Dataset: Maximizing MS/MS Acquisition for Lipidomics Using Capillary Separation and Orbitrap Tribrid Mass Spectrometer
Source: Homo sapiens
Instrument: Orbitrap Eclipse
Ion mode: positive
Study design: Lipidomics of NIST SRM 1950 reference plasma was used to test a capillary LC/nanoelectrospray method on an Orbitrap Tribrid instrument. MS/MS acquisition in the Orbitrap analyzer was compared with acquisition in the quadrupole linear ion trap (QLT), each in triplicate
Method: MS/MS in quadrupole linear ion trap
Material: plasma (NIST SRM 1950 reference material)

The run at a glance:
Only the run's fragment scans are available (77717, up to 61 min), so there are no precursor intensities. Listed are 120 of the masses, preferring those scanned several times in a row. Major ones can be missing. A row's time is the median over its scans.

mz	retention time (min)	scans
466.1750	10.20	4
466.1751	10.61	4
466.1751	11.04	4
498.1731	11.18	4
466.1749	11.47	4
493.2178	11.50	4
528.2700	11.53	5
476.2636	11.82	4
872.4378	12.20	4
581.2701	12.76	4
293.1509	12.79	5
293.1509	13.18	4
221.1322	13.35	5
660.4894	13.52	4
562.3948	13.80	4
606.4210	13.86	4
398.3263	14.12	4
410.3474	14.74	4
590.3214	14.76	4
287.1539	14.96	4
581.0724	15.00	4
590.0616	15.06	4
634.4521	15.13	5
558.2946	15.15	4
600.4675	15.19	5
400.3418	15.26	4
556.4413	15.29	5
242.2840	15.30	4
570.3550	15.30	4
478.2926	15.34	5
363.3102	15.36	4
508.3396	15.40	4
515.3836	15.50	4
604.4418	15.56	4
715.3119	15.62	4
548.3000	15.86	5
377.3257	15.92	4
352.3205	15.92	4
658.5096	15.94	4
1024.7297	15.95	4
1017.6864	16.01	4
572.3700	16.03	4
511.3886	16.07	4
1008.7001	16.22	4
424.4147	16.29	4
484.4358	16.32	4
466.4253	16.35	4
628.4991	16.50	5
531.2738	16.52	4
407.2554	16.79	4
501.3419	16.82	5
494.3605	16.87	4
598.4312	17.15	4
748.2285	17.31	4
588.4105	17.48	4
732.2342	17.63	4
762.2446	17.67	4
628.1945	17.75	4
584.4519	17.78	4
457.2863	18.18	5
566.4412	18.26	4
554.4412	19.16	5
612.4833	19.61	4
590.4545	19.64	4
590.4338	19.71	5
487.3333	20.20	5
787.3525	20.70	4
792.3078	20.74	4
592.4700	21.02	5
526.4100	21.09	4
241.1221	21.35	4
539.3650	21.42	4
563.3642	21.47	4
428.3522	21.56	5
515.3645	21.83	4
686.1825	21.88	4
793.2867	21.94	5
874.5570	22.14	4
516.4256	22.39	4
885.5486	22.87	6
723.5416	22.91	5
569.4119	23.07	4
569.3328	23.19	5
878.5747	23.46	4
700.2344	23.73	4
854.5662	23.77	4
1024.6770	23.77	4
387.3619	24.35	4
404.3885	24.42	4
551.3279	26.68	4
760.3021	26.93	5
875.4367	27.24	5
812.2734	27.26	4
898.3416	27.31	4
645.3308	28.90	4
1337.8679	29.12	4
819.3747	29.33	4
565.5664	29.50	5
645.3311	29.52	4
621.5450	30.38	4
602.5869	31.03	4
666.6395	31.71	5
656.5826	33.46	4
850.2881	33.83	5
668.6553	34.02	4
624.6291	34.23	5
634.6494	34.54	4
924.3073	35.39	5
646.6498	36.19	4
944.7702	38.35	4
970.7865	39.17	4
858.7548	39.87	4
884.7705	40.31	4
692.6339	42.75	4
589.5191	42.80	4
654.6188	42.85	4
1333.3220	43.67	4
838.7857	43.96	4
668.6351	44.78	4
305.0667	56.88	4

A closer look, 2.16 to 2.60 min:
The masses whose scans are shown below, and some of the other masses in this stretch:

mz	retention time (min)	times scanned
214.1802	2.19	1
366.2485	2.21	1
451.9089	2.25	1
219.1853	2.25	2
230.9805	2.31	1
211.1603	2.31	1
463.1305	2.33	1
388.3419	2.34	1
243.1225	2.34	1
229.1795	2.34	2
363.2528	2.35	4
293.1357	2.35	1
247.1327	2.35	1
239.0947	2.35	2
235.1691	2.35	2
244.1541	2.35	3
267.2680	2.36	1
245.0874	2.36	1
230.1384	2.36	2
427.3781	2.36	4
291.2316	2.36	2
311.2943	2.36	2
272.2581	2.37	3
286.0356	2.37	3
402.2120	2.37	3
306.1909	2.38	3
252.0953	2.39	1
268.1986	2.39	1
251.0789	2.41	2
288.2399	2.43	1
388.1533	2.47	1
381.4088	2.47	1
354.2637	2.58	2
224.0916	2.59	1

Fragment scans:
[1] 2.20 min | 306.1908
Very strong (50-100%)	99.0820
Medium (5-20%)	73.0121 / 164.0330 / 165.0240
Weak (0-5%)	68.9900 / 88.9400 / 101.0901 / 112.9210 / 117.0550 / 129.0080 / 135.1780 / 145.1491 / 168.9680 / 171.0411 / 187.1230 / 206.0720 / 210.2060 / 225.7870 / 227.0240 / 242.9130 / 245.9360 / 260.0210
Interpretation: Ion formula probably C14H28NO6+. This scan alone may not settle the call. Much of the strong signal is not assigned to this ion.

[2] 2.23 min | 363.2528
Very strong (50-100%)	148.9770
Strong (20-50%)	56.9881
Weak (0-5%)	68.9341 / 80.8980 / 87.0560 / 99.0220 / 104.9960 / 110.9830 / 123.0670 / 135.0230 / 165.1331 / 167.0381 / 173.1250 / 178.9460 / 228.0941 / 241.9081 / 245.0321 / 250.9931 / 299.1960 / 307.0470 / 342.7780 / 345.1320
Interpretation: Ion formula C22H35O4+; adduct and structure open. This scan alone may not settle the call. Much of the strong signal is not assigned to this ion.

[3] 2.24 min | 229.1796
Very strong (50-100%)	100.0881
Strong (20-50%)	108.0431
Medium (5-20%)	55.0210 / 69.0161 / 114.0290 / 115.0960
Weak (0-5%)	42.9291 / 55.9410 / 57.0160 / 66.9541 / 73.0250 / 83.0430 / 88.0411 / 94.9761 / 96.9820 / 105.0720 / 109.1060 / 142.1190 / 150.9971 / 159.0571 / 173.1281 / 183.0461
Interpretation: Ion formula probably C13H25O3+.

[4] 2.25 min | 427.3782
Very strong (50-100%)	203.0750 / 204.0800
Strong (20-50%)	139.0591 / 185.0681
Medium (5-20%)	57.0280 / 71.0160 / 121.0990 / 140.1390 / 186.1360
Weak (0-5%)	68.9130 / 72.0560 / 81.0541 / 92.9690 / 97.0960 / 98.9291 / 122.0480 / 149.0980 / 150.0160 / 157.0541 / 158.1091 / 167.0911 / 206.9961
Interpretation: Ion formula C26H51O4+; adduct and structure open. This scan alone may not settle the call. Much of the strong signal is not assigned to this ion.

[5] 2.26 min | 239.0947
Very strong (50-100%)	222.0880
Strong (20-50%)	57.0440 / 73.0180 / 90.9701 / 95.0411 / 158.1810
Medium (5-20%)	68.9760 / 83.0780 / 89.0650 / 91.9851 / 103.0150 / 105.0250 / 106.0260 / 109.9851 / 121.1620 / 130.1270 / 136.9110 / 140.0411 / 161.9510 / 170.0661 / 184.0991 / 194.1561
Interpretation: Unassigned.

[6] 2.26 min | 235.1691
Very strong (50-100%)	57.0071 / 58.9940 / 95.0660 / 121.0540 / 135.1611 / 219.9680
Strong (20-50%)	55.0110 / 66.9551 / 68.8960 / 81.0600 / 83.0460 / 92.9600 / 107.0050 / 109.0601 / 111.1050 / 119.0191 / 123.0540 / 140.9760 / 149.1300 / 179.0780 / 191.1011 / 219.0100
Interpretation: Ion formula probably C15H23O2+. Much of the strong signal is not assigned to this ion.

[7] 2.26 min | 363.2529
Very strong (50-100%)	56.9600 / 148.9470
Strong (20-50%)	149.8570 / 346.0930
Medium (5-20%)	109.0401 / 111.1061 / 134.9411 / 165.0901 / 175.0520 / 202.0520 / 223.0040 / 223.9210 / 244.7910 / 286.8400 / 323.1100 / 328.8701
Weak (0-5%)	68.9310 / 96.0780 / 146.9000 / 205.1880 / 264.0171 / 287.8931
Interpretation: Ion formula probably C22H35O4+. Much of the strong signal is not assigned to this ion.

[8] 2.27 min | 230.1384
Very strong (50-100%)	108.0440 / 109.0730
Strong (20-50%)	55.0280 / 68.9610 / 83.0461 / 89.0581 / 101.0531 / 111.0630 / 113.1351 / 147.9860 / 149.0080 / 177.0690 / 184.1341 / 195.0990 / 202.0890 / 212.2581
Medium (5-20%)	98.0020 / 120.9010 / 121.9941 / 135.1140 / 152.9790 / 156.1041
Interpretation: Ion formula probably C11H20NO4+. Much of the strong signal is not assigned to this ion.

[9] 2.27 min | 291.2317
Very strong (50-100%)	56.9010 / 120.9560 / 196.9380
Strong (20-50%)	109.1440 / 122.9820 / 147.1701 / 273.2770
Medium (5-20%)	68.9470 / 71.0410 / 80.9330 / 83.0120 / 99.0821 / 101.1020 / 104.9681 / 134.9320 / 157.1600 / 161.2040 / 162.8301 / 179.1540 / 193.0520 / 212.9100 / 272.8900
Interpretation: Ion formula probably C19H31O2+. Much of the strong signal is not assigned to this ion.

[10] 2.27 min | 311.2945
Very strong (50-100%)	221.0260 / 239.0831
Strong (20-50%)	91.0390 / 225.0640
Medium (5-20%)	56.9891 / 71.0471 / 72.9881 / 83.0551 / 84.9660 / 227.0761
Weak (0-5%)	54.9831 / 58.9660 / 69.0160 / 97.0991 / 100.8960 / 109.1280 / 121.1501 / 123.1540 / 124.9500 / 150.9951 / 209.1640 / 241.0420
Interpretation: Ion formula probably C20H39O2+. Much of the strong signal is not assigned to this ion.

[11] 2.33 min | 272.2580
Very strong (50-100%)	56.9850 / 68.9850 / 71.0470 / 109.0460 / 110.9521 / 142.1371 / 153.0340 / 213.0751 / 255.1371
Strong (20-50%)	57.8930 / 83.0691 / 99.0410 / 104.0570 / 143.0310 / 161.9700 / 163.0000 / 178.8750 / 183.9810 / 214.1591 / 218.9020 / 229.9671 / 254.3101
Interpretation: Ion formula probably C16H34NO2+. Much of the strong signal is not assigned to this ion.

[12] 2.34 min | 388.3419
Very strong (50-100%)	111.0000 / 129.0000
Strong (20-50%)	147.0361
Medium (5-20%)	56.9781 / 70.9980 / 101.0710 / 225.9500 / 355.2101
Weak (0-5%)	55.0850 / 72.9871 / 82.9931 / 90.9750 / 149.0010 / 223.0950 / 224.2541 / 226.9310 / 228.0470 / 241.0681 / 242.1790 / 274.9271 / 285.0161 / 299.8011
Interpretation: Ion formula probably C22H46NO4+. This scan alone may not settle the call. Much of the strong signal is not assigned to this ion.

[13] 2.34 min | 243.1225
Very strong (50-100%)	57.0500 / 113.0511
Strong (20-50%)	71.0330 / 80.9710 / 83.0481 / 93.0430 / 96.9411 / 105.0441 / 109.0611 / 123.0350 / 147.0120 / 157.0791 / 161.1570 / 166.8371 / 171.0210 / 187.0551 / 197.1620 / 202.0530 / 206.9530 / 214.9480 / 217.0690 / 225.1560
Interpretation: Ion formula probably C12H19O5+. This ion alone may not settle the call. Much of the strong signal is not assigned to this ion.

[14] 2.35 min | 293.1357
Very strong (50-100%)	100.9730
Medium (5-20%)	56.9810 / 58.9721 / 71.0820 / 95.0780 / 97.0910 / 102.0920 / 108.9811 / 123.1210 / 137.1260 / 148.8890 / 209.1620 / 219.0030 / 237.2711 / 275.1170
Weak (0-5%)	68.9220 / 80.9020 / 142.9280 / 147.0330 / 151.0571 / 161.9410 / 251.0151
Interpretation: Ion formula probably C14H22NaO5+. This ion alone may not settle the call. Much of the strong signal is not assigned to this ion.

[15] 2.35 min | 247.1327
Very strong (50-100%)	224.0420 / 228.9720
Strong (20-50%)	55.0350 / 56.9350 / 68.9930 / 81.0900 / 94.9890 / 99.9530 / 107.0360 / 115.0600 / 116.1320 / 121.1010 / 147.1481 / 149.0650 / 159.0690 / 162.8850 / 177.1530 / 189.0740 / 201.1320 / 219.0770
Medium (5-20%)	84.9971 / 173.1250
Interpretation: Ion formula probably C15H19O3+. Much of the strong signal is not assigned to this ion.

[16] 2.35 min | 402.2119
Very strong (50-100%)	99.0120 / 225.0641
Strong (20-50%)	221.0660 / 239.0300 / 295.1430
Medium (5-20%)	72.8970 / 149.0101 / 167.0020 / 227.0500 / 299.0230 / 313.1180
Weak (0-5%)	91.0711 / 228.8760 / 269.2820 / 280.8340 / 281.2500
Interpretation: Reads as siloxane background ion. This scan alone may not settle the call.

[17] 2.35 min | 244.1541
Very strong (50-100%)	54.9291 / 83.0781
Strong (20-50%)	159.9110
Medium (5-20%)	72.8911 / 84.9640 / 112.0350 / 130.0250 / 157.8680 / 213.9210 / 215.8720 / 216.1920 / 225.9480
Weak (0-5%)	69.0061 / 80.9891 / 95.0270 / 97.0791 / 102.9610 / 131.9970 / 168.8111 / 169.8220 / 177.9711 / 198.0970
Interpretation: Ion formula C12H22NO4+; adduct and structure open. This scan alone may not settle the call. Much of the strong signal is not assigned to this ion.

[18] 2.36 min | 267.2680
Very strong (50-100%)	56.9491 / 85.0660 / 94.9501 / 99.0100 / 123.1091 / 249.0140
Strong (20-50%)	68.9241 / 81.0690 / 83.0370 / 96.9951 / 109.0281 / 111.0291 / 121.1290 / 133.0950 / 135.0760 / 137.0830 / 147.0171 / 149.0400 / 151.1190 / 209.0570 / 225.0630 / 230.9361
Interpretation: Not annotated.

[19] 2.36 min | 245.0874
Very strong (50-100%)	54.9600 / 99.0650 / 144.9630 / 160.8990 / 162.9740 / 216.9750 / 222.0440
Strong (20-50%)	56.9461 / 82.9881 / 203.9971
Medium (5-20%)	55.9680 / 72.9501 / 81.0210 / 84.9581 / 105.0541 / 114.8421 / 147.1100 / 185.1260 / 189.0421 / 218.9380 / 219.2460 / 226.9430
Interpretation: Neutral losses: H3PO4 to 147.1100.

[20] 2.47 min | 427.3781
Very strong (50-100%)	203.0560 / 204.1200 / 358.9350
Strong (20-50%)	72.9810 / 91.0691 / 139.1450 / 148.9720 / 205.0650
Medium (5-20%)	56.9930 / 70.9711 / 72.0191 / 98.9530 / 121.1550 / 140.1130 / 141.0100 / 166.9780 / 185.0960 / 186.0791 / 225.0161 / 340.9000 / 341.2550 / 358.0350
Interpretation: Ion formula probably C26H51O4+. Much of the strong signal is not assigned to this ion.

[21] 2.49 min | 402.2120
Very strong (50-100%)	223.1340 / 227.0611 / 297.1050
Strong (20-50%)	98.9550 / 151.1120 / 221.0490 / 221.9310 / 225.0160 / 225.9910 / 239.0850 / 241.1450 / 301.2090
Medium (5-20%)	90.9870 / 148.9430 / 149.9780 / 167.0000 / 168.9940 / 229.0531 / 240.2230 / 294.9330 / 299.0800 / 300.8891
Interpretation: Reads as siloxane background ion. This scan alone may not settle the call.

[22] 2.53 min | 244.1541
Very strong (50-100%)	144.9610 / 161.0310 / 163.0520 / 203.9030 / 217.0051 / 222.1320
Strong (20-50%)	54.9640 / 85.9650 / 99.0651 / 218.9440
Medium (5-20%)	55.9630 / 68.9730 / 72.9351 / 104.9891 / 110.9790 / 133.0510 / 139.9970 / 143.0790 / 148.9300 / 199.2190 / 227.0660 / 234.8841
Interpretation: Ion formula probably C12H22NO4+. This scan alone may not settle the call. Much of the strong signal is not assigned to this ion.

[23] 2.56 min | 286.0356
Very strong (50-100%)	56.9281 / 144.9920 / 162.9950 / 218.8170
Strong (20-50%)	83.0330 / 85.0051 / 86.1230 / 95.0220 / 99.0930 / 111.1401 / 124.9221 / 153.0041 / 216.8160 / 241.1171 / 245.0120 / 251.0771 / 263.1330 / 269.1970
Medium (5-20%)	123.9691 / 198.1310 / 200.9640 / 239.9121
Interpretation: Unassigned.

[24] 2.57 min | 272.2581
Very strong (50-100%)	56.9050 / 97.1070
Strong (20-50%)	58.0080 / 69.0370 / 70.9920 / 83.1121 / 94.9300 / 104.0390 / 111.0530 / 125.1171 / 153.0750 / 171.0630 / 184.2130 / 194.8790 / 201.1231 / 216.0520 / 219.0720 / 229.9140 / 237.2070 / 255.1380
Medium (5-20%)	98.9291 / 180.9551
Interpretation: Ion formula probably C16H34NO2+. Much of the strong signal is not assigned to this ion.

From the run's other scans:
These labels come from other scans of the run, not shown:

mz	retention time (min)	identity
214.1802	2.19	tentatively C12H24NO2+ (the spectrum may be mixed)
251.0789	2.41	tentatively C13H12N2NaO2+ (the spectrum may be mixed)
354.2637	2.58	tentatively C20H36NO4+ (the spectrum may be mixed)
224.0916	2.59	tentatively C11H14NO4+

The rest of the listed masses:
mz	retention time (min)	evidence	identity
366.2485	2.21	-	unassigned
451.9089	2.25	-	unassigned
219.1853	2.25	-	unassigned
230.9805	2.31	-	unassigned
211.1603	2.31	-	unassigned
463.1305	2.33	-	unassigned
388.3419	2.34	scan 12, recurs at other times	tentatively C22H46NO4+ (the spectrum may be mixed) (perhaps background, or a peak's tail)
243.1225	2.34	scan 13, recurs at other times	tentatively C12H19O5+ (the spectrum may be mixed) (perhaps background, or a peak's tail)
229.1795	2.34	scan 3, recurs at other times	tentatively C13H25O3+ (perhaps background, or a peak's tail)
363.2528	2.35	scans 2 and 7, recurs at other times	probably C22H35O4+ (the spectrum may be mixed) (perhaps background, or a peak's tail)
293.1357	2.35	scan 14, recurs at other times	tentatively C14H22NaO5+ (the spectrum may be mixed) (perhaps background, or a peak's tail)
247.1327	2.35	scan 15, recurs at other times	tentatively C15H19O3+ (the spectrum may be mixed) (perhaps background, or a peak's tail)
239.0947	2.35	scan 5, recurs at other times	unassigned (perhaps background, or a peak's tail)
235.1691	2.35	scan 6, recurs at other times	tentatively C15H23O2+ (the spectrum may be mixed) (perhaps background, or a peak's tail)
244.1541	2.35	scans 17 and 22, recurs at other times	probably C12H22NO4+ (the spectrum may be mixed) (perhaps background, or a peak's tail)
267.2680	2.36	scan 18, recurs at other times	unassigned (perhaps background, or a peak's tail)
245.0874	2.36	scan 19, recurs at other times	unassigned (perhaps background, or a peak's tail)
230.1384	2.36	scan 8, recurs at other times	tentatively C11H20NO4+ (the spectrum may be mixed) (perhaps background, or a peak's tail)
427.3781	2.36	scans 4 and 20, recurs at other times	probably C26H51O4+ (the spectrum may be mixed) (perhaps background, or a peak's tail)
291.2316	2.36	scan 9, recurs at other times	tentatively C19H31O2+ (the spectrum may be mixed) (perhaps background, or a peak's tail)
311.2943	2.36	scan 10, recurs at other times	tentatively C20H39O2+ (the spectrum may be mixed) (perhaps background, or a peak's tail)
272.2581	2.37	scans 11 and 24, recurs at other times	tentatively C16H34NO2+ (the spectrum may be mixed) (perhaps background, or a peak's tail)
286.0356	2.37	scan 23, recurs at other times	unassigned (perhaps background, or a peak's tail)
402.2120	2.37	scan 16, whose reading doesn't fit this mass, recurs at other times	unassigned (perhaps background, or a peak's tail)
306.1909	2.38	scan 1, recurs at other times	tentatively C14H28NO6+ (the spectrum may be mixed) (perhaps background, or a peak's tail)
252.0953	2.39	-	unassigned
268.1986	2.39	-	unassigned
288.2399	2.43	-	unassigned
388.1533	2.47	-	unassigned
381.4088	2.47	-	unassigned